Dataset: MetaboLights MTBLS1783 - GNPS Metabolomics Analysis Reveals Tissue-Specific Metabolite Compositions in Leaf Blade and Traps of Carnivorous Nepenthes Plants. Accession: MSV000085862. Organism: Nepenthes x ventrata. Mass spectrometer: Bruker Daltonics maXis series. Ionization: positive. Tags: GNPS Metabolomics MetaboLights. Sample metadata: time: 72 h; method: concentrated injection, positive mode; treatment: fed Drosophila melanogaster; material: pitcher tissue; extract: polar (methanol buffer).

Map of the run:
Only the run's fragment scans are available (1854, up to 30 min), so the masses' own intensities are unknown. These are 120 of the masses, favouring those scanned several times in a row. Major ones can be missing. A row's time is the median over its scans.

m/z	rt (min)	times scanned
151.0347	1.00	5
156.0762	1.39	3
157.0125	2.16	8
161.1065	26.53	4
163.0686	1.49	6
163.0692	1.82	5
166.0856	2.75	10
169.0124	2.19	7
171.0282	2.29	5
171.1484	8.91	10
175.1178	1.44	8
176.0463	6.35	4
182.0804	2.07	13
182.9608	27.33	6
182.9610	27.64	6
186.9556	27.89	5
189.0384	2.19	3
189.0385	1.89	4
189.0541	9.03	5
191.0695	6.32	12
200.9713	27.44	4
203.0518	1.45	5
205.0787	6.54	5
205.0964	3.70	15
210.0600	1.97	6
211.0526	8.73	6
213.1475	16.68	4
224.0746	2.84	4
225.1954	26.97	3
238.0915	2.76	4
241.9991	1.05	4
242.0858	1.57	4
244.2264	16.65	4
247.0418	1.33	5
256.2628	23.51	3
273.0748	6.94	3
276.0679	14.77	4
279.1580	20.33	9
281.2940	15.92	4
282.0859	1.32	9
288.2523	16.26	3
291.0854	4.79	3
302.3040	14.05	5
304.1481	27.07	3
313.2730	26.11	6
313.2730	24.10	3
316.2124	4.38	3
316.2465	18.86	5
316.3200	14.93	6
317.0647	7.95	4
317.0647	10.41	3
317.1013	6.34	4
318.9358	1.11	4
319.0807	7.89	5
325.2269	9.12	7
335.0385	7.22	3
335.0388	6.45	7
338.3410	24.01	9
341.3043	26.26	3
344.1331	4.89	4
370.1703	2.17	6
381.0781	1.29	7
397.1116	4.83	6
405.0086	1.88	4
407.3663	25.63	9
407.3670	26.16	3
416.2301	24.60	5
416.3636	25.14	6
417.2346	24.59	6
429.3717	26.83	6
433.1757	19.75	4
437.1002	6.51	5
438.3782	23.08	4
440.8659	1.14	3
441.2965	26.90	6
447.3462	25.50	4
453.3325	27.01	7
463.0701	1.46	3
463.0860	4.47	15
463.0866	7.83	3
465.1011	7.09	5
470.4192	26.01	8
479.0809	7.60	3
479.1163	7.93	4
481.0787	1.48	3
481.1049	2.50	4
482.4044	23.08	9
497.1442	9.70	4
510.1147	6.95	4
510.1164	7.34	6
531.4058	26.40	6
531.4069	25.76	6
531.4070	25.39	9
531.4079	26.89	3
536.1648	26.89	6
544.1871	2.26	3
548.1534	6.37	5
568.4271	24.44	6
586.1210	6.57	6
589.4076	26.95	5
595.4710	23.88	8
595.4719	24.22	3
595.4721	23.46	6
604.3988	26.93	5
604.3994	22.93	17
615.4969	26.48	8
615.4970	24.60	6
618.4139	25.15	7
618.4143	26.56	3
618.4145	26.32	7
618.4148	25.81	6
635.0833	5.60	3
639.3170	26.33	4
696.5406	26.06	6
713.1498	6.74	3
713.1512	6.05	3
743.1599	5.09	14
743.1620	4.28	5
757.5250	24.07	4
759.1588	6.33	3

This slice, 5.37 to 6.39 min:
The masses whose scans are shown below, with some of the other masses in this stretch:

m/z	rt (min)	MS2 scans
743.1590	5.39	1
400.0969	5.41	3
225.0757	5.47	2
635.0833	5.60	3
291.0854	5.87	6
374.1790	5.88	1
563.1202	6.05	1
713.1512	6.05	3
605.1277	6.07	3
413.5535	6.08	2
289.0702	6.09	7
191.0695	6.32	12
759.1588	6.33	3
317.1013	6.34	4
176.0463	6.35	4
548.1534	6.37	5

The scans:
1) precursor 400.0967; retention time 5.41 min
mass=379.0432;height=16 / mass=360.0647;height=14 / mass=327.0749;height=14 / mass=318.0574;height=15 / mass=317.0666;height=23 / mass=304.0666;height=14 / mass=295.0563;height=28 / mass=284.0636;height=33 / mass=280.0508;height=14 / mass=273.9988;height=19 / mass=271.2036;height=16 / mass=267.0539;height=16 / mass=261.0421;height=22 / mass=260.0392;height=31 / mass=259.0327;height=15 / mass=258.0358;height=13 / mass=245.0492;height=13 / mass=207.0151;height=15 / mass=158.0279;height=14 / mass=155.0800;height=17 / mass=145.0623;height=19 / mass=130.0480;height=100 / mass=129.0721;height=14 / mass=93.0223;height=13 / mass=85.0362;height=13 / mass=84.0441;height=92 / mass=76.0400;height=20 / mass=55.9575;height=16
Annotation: Low-mass fragments fit 84.0441 C4H6NO+, 76.0400 C2H6NO2+.

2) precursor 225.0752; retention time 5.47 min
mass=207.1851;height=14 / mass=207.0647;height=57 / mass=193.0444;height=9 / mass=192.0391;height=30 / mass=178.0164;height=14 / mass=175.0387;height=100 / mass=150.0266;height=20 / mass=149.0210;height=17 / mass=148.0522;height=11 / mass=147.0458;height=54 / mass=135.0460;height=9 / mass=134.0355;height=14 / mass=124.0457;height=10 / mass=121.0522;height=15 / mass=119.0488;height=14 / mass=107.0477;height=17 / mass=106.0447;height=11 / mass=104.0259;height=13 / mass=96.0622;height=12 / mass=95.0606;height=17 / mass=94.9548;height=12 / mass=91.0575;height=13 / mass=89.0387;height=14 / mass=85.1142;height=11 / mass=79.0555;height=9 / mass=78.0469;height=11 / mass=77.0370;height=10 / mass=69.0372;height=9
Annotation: The ion is C11H13O5+.

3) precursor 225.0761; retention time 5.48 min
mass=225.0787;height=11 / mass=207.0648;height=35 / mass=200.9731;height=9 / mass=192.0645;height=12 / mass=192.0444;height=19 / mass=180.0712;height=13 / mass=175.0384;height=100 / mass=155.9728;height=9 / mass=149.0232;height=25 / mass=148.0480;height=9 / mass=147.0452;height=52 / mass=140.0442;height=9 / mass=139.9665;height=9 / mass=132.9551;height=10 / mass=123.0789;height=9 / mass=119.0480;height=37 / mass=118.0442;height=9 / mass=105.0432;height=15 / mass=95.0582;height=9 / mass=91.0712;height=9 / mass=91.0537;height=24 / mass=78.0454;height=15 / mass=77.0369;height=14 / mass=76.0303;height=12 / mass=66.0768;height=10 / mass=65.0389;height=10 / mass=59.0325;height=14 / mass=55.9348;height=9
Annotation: The ion is C11H13O5+.
Peaks:
65.0389: C5H5+
76.0303: C6H4+•
78.0454: C6H6+•
91.0537: C7H7+
119.0480: C8H7O+
149.0232: C8H5O3+ loss of C3H8O2
175.0384: C10H7O3+
207.0648: C11H11O4+ loss of H2O

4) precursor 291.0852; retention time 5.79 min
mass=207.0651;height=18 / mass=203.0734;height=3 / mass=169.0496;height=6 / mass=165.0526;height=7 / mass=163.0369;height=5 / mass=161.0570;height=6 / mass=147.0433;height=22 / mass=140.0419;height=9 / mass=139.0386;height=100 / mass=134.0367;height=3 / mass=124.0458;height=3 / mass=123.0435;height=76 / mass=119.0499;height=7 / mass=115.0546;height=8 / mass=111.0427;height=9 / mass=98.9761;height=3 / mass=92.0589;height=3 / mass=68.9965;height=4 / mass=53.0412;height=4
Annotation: Formula C15H14O6, ion [M+H]+. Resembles epicatechin (Oc1cc(O)c2c(c1)OC(c1ccc(O)c(O)c1)C(O)C2) but not peak for peak; possibly an isomer. Could also be 3`,4,4`,5,7-Pentahydroxyflavan (Oc1cc(O)c2c(c1)OC(c1ccc(O)c(O)c1)CC2O).
Peaks:
68.9965: C3HO2+
111.0427: C6H7O2+
115.0546: C9H7+
123.0435: C7H7O2+
139.0386: C7H7O3+
147.0433: C9H7O2+
169.0496: C8H9O4+
207.0651: C11H11O4+ loss of C4H4O2

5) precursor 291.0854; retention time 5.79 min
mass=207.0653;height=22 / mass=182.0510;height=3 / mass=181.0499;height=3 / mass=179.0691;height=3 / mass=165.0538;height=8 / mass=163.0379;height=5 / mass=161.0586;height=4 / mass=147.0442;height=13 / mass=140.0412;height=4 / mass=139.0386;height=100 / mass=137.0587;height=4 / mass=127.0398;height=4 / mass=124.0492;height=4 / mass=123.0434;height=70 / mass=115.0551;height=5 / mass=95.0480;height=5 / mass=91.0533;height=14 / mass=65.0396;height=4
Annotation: epicatechin, C15H14O6, [M+H]+, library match (level 2). SMILES Oc1cc(O)c2c(c1)OC(c1ccc(O)c(O)c1)C(O)C2 The spectrum does not separate it from 3`,4,4`,5,7-Pentahydroxyflavan (Oc1cc(O)c2c(c1)OC(c1ccc(O)c(O)c1)CC2O).
Peaks:
91.0533: C7H7+
95.0480: C6H7O+
123.0434: C7H7O2+
137.0587: C8H9O2+
139.0386: C7H7O3+
147.0442: C9H7O2+
161.0586: C10H9O2+
163.0379: C9H7O3+
165.0538: C9H9O3+
179.0691: C10H11O3+
181.0499: C9H9O4+
207.0653: C11H11O4+ loss of C4H4O2

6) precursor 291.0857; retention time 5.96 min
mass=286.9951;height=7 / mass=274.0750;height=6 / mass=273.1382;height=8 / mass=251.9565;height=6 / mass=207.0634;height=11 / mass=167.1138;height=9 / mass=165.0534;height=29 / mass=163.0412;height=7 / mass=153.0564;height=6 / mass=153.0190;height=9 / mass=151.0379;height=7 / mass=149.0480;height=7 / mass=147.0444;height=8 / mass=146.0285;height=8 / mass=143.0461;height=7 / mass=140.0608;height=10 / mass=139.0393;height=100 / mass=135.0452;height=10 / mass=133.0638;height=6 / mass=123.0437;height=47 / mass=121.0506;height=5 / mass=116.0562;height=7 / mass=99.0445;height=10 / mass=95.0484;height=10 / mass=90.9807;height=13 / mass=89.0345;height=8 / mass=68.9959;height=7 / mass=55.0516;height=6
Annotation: C15H15O6+; most likely C15H14O6 as [M+H]+. No structure assigned. Class: Flavonoids.
Chance of each structure for C15H14O6 [M+H]+:
epicatechin, Oc1cc(O)c2c(c1)OC(c1ccc(O)c(O)c1)C(O)C2: 0.35
Robinetinidol, Oc1ccc2c(c1)OC(c1cc(O)c(O)c(O)c1)C(O)C2: 0.03
something else: 0.62
Peaks:
68.9959: C3HO2+
95.0484: C6H7O+
99.0445: C5H7O2+
123.0437: C7H7O2+
133.0638: C9H9O+
139.0393: C7H7O3+
140.0608: C11H8+•
147.0444: C9H7O2+
151.0379: C8H7O3+
165.0534: C9H9O3+
207.0634: C11H11O4+ loss of C4H4O2

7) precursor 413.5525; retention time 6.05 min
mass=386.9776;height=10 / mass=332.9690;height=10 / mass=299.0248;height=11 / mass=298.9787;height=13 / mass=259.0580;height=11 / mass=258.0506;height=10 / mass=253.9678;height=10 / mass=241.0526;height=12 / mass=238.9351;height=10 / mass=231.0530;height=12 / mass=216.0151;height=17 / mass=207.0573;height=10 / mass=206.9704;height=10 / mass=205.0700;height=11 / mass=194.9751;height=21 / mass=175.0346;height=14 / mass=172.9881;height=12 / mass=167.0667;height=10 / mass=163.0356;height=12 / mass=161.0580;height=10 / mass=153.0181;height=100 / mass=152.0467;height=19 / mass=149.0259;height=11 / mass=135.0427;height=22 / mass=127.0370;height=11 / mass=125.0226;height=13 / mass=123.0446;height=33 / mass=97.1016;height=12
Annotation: Low-mass fragments fit 123.0446 C7H7O2+, 97.1016 C7H13+.

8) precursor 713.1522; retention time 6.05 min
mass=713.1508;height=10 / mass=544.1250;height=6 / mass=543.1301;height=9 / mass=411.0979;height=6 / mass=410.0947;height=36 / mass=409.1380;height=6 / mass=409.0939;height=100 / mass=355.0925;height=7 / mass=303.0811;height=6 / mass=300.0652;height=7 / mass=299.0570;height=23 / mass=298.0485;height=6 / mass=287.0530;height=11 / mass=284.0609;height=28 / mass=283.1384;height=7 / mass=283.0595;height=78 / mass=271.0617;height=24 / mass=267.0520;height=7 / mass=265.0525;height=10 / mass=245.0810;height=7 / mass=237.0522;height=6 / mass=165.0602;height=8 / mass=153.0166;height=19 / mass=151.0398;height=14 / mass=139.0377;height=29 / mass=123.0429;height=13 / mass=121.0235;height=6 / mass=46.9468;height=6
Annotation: C37H29O15+; most likely C37H28O15 as [M+H]+. No structure assigned.
Peaks:
123.0429: C7H7O2+
139.0377: C7H7O3+
245.0810: C14H13O4+
283.0595: C16H11O5+
287.0530: C15H11O6+
543.1301: C30H23O10+
713.1508: C37H29O15+ (precursor)

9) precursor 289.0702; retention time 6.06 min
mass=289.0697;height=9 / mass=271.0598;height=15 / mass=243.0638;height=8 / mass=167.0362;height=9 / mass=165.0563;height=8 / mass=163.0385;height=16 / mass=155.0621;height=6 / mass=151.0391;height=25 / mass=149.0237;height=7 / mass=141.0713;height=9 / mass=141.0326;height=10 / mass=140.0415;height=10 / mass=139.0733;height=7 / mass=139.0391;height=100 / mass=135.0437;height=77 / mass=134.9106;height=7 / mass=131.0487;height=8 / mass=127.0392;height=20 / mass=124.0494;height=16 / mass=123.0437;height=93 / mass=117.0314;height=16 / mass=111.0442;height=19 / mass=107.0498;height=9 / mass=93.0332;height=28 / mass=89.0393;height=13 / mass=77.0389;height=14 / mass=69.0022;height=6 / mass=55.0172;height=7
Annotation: C15H13O6+; most likely C15H12O6 as [M+H]+. No structure assigned.
Chance of each structure for C15H12O6 [M+H]+:
O=C1Cc2c(O)cc(O)cc2OC1c1ccc(O)c(O)c1: 0.13
2-(3,4-dihydroxyphenyl)-4H-chromene-4,5,7-triol, Oc1cc(O)c2c(c1)OC(c1ccc(O)c(O)c1)=CC2O: 0.06
4-(5,7-dihydroxy-2H-chromen-3-yl)benzene-1,2,3-triol, Oc1cc(O)c2c(c1)OCC(c1ccc(O)c(O)c1O)=C2: 0.03
something else: 0.78
Peaks:
55.0172: C3H3O+
77.0389: C6H5+
93.0332: C6H5O+
107.0498: C7H7O+
111.0442: C6H7O2+
123.0437: C7H7O2+
127.0392: C6H7O3+
131.0487: C9H7O+
135.0437: C8H7O2+
139.0391: C7H7O3+
149.0237: C8H5O3+
151.0391: C8H7O3+
163.0385: C9H7O3+
243.0638: C14H11O4+ loss of CH2O2
271.0598: C15H11O5+ loss of H2O
289.0697: C15H13O6+ (precursor)

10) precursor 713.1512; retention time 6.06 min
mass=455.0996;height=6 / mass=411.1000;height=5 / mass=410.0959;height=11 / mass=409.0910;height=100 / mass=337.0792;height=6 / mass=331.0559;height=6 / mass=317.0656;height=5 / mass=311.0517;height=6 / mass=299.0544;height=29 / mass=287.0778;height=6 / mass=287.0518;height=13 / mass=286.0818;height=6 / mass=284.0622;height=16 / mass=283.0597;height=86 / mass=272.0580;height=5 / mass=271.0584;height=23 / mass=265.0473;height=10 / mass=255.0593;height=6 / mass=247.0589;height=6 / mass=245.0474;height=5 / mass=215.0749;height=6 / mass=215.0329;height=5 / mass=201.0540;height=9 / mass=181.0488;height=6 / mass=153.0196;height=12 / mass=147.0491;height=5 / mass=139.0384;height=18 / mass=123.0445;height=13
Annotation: C37H29O15+; most likely C37H28O15 as [M+H]+. No structure assigned.
Peaks:
123.0445: C7H7O2+
139.0384: C7H7O3+
181.0488: C9H9O4+
201.0540: C12H9O3+
215.0329: C12H7O4+
247.0589: C13H11O5+
265.0473: C16H9O4+
271.0584: C15H11O5+
283.0597: C16H11O5+
299.0544: C16H11O6+
317.0656: C16H13O7+
409.0910: C22H17O8+

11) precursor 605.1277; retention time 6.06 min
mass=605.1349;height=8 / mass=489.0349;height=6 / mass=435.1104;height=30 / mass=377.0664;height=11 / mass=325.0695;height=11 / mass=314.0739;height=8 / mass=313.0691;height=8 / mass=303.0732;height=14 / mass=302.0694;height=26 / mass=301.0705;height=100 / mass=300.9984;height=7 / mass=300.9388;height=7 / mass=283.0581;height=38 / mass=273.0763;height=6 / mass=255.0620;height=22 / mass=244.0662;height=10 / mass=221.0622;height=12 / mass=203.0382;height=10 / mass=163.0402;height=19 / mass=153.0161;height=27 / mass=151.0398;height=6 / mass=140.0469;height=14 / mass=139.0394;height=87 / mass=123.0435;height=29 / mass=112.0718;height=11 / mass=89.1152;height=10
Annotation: C31H25O13+; most likely C31H24O13 as [M+H]+. No structure assigned.
Peaks:
123.0435: C7H7O2+
139.0394: C7H7O3+
140.0469: C7H8O3+•
273.0763: C15H13O5+
283.0581: C16H11O5+
301.0705: C16H13O6+
313.0691: C17H13O6+
325.0695: C18H13O6+
377.0664: C21H13O7+

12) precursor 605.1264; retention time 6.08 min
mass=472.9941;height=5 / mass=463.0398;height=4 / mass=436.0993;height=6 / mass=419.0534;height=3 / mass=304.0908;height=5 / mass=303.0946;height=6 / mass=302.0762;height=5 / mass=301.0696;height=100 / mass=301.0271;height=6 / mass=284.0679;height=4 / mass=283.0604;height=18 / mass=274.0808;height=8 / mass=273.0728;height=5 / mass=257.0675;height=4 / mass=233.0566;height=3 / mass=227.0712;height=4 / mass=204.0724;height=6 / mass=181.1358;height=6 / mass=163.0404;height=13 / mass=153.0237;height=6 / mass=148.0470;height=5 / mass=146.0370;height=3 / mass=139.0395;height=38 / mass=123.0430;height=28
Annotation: C31H25O13+; most likely C31H24O13 as [M+H]+. No structure assigned. This scan alone may not settle the call.
Peaks:
123.0430: C7H7O2+
139.0395: C7H7O3+
283.0604: C16H11O5+
301.0696: C16H13O6+

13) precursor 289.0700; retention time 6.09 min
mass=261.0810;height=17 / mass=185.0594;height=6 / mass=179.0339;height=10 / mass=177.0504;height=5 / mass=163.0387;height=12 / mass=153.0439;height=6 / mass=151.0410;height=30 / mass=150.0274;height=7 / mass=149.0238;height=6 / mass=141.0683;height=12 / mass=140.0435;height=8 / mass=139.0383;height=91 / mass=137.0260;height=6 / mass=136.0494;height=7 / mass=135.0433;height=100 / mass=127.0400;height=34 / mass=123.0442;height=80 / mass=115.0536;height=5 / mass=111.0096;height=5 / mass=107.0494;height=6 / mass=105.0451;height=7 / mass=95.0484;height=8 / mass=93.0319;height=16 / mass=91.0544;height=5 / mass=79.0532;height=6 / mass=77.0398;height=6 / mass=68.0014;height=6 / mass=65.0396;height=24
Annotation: C15H13O6+; most likely C15H12O6 as [M+H]+. No structure assigned. This scan alone may not settle the call.
Chance of each structure for C15H12O6 [M+H]+:
2-(3,4-dihydroxyphenyl)-2H-chromene-3,5,7-triol, OC1=Cc2c(O)cc(O)cc2OC1c1ccc(O)c(O)c1: 0.10
O=C1Oc2cc(O)cc(O)c2CC1c1ccc(O)cc1O: 0.03
2-(2,6-dihydroxyphenyl)-5,7-dihydroxy-4H-chromen-3-one, O=C1Cc2c(O)cc(O)cc2OC1c1c(O)cccc1O: 0.03
something else: 0.84
Peaks:
79.0532: C6H7+
91.0544: C7H7+
95.0484: C6H7O+
107.0494: C7H7O+
115.0536: C9H7+
123.0442: C7H7O2+
135.0433: C8H7O2+
139.0383: C7H7O3+
163.0387: C9H7O3+
179.0339: C9H7O4+
185.0594: C12H9O2+

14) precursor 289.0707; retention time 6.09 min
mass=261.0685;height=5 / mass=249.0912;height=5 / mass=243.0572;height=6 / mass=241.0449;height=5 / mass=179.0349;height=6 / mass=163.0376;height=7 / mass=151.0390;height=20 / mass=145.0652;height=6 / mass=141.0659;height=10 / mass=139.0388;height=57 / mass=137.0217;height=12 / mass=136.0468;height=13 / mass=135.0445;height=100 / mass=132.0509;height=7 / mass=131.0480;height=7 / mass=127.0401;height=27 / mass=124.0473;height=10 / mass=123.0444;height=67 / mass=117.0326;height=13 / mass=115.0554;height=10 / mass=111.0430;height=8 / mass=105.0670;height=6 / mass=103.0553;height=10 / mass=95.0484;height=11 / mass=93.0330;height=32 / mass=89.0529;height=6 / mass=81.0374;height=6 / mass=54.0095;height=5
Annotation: C15H13O6+; most likely C15H12O6 as [M+H]+. No structure assigned.
Chance of each structure for C15H12O6 [M+H]+:
O=C1Cc2c(O)cc(O)cc2OC1c1ccc(O)c(O)c1: 0.13
2-(3,4-dihydroxyphenyl)-4H-chromene-4,5,7-triol, Oc1cc(O)c2c(c1)OC(c1ccc(O)c(O)c1)=CC2O: 0.06
4-(5,7-dihydroxy-2H-chromen-3-yl)benzene-1,2,3-triol, Oc1cc(O)c2c(c1)OCC(c1ccc(O)c(O)c1O)=C2: 0.03
something else: 0.78
Peaks:
93.0330: C6H5O+
95.0484: C6H7O+
111.0430: C6H7O2+
117.0326: C8H5O+
123.0444: C7H7O2+
131.0480: C9H7O+
135.0445: C8H7O2+
139.0388: C7H7O3+
145.0652: C10H9O+
151.0390: C8H7O3+
163.0376: C9H7O3+

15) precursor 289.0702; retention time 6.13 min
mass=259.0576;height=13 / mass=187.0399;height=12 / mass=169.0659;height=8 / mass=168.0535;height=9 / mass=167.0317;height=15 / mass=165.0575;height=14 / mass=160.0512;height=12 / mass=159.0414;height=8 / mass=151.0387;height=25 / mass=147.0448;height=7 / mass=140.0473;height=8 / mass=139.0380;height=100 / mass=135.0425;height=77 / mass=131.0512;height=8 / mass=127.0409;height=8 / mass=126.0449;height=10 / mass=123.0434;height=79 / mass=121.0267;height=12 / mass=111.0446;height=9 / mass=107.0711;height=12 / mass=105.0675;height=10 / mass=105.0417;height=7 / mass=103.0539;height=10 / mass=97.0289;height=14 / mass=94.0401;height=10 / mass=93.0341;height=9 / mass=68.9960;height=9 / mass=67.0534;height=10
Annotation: C15H13O6+; most likely C15H12O6 as [M+H]+. No structure assigned.
Chance of each structure for C15H12O6 [M+H]+:
O=C1Cc2c(O)cc(O)cc2OC1c1ccc(O)c(O)c1: 0.13
2-(3,4-dihydroxyphenyl)-4H-chromene-4,5,7-triol, Oc1cc(O)c2c(c1)OC(c1ccc(O)c(O)c1)=CC2O: 0.06
4-(5,7-dihydroxy-2H-chromen-3-yl)benzene-1,2,3-triol, Oc1cc(O)c2c(c1)OCC(c1ccc(O)c(O)c1O)=C2: 0.03
something else: 0.78
Peaks:
67.0534: C5H7+
68.9960: C3HO2+
93.0341: C6H5O+
94.0401: C6H6O+•
97.0289: C5H5O2+
103.0539: C8H7+
111.0446: C6H7O2+
123.0434: C7H7O2+
139.0380: C7H7O3+
151.0387: C8H7O3+
160.0512: C10H8O2+•

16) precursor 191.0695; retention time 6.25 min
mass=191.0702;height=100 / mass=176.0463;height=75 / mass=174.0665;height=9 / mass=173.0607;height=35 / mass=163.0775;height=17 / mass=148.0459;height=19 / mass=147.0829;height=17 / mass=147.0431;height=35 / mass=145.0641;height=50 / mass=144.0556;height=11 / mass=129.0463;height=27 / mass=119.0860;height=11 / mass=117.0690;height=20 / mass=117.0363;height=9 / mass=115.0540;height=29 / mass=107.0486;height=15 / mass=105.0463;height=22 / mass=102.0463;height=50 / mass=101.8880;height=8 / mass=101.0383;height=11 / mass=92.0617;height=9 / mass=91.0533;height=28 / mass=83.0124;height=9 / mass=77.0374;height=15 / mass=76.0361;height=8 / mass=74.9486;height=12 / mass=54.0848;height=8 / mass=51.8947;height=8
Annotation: The ion is C11H11O3+.
Peaks:
77.0374: C6H5+
83.0124: C4H3O2+
91.0533: C7H7+
92.0617: C7H8+•
101.0383: C8H5+ loss of C3H6O3
102.0463: C8H6+•
107.0486: C7H7O+ loss of C4H4O2
115.0540: C9H7+ loss of C2H4O3
117.0690: C9H9+ loss of C2H2O3
119.0860: C9H11+ loss of C2O3
144.0556: C10H8O+•
145.0641: C10H9O+ loss of CH2O2
147.0431: C9H7O2+ loss of C2H4O
176.0463: C10H8O3+•
191.0702: C11H11O3+ (precursor)

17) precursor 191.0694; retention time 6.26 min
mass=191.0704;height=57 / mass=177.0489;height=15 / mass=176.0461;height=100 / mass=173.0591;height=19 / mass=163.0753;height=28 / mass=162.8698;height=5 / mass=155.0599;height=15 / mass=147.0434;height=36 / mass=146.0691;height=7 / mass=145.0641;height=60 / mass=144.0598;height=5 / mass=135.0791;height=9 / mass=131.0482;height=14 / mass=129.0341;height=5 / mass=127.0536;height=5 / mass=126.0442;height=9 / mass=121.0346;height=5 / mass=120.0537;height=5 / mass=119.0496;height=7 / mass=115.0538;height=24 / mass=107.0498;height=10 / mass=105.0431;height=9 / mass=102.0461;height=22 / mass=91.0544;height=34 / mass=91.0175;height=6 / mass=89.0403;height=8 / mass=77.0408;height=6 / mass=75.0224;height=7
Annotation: The ion is C11H11O3+.
Peaks:
91.0544: C7H7+
102.0461: C8H6+•
107.0498: C7H7O+ loss of C4H4O2
115.0538: C9H7+ loss of C2H4O3
119.0496: C8H7O+ loss of C3H4O2
127.0536: C10H7+ loss of CH2O2 + H2O
129.0341: C9H5O+ loss of C2H6O2
131.0482: C9H7O+ loss of C2H4O2
135.0791: C9H11O+ loss of C2O2
145.0641: C10H9O+ loss of CH2O2
147.0434: C9H7O2+ loss of C2H4O
163.0753: C10H11O2+ loss of CO
173.0591: C11H9O2+ loss of H2O
176.0461: C10H8O3+•
191.0704: C11H11O3+ (precursor)

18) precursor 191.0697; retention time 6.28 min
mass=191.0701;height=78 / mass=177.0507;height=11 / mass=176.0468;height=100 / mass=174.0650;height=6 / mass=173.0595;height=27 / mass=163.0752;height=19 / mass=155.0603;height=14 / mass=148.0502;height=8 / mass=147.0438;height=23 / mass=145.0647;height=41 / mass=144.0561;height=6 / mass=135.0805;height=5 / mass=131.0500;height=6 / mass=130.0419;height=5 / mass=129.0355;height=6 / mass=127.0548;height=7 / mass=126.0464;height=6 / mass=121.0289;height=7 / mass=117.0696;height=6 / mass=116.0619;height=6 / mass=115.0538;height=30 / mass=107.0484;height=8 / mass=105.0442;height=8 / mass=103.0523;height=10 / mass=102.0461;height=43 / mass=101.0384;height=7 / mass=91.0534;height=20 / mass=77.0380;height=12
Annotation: The ion is C11H11O3+.
Peaks:
77.0380: C6H5+
91.0534: C7H7+
101.0384: C8H5+ loss of C3H6O3
102.0461: C8H6+•
107.0484: C7H7O+ loss of C4H4O2
115.0538: C9H7+ loss of C2H4O3
117.0696: C9H9+ loss of C2H2O3
121.0289: C7H5O2+ loss of C4H6O
127.0548: C10H7+ loss of CH2O2 + H2O
135.0805: C9H11O+ loss of C2O2
145.0647: C10H9O+ loss of CH2O2
147.0438: C9H7O2+ loss of C2H4O
163.0752: C10H11O2+ loss of CO
173.0595: C11H9O2+ loss of H2O
176.0468: C10H8O3+•
191.0701: C11H11O3+ (precursor)

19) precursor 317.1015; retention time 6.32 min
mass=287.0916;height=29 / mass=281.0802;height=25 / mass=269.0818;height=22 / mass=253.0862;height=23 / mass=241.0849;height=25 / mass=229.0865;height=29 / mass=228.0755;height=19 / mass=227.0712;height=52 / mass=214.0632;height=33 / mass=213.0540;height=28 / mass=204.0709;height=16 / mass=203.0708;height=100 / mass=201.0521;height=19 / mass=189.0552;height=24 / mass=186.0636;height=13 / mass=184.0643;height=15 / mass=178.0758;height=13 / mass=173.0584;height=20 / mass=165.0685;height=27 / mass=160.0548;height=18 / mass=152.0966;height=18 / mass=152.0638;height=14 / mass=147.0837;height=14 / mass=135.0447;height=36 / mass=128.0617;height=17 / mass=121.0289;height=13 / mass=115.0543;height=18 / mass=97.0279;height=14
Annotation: The ion is C17H17O6+. This scan alone may not settle the call.

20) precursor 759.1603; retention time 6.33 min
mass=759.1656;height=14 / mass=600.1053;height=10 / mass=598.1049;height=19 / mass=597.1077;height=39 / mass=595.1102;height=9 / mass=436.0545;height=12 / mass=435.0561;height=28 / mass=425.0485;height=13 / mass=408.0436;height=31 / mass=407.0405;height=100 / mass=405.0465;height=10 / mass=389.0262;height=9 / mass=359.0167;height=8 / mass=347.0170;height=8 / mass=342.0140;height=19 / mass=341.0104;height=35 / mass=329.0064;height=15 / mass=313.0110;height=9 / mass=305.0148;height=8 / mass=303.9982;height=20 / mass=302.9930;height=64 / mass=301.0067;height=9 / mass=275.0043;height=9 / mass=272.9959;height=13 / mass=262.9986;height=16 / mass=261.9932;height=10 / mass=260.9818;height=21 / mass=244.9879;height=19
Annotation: Losses from the precursor: C6H10O5 to 597.1077, C12H20O10 to 435.0561.

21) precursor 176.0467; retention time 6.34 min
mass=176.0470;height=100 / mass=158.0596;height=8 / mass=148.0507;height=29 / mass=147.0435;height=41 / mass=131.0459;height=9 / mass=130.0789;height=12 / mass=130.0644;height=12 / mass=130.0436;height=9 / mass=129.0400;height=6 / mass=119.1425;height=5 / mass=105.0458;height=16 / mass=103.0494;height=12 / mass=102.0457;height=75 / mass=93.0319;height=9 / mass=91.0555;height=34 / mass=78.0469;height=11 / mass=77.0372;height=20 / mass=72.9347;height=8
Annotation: Losses from the precursor: CO to 148.0507, C2H2O3 to 102.0457.

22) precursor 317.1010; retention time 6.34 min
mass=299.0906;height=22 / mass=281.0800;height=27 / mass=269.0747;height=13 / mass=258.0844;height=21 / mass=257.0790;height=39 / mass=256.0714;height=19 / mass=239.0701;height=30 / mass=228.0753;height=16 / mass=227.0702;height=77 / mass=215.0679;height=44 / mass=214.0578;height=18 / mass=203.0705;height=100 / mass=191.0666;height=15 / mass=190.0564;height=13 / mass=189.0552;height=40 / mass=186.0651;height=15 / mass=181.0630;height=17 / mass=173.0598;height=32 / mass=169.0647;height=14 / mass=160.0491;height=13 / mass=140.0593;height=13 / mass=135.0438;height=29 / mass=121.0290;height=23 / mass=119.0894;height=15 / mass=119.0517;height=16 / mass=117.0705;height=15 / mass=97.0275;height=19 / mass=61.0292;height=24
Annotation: C17H17O6+; most likely C17H16O6 as [M+H]+. No structure assigned.
Peaks:
97.0275: C5H5O2+
135.0438: C8H7O2+
169.0647: C12H9O+
173.0598: C11H9O2+
203.0705: C12H11O3+
227.0702: C14H11O3+ loss of C3H6O3
239.0701: C15H11O3+ loss of C2H6O3
256.0714: C15H12O4+•
257.0790: C15H13O4+ loss of C2H4O2
281.0800: C17H13O4+ loss of 2 H2O
299.0906: C17H15O5+ loss of H2O

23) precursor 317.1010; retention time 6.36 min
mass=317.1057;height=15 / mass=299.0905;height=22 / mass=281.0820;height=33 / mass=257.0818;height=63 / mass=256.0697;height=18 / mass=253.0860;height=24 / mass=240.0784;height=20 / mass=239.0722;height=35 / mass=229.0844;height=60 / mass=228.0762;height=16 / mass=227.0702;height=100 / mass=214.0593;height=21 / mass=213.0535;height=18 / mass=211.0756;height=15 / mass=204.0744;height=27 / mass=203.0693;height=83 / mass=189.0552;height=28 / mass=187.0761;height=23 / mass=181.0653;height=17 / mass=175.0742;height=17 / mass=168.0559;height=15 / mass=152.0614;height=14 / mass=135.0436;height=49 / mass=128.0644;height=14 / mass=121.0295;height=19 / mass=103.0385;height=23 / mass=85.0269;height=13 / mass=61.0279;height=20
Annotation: C17H17O6+; most likely C17H16O6 as [M+H]+. No structure assigned.
Peaks:
61.0279: C2H5O2+
103.0385: C4H7O3+
135.0436: C8H7O2+
152.0614: C12H8+•
168.0559: C12H8O+•
175.0742: C11H11O2+
203.0693: C12H11O3+
211.0756: C14H11O2+
213.0535: C13H9O3+
227.0702: C14H11O3+ loss of C3H6O3
229.0844: C14H13O3+ loss of C3H4O3
240.0784: C15H12O3+•
253.0860: C16H13O3+ loss of CH2O2 + H2O
299.0905: C17H15O5+ loss of H2O

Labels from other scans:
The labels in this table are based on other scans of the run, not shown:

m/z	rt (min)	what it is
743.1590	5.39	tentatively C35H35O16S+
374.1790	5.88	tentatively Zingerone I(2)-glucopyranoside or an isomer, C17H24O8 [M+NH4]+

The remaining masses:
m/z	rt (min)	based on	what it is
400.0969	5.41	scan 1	unlabelled
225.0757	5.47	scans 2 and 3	probably C11H13O5+
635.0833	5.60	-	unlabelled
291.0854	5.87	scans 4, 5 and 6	putatively epicatechin or an isomer, C15H14O6 [M+H]+
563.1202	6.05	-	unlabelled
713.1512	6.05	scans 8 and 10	probably C37H28O15 [M+H]+
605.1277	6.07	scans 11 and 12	probably C31H24O13 [M+H]+
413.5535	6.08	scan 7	unlabelled
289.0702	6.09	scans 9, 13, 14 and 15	probably C15H12O6 [M+H]+
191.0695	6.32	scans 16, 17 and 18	C11H11O3+
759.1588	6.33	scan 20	unlabelled
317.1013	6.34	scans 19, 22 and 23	probably C17H16O6 [M+H]+
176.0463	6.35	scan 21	unlabelled
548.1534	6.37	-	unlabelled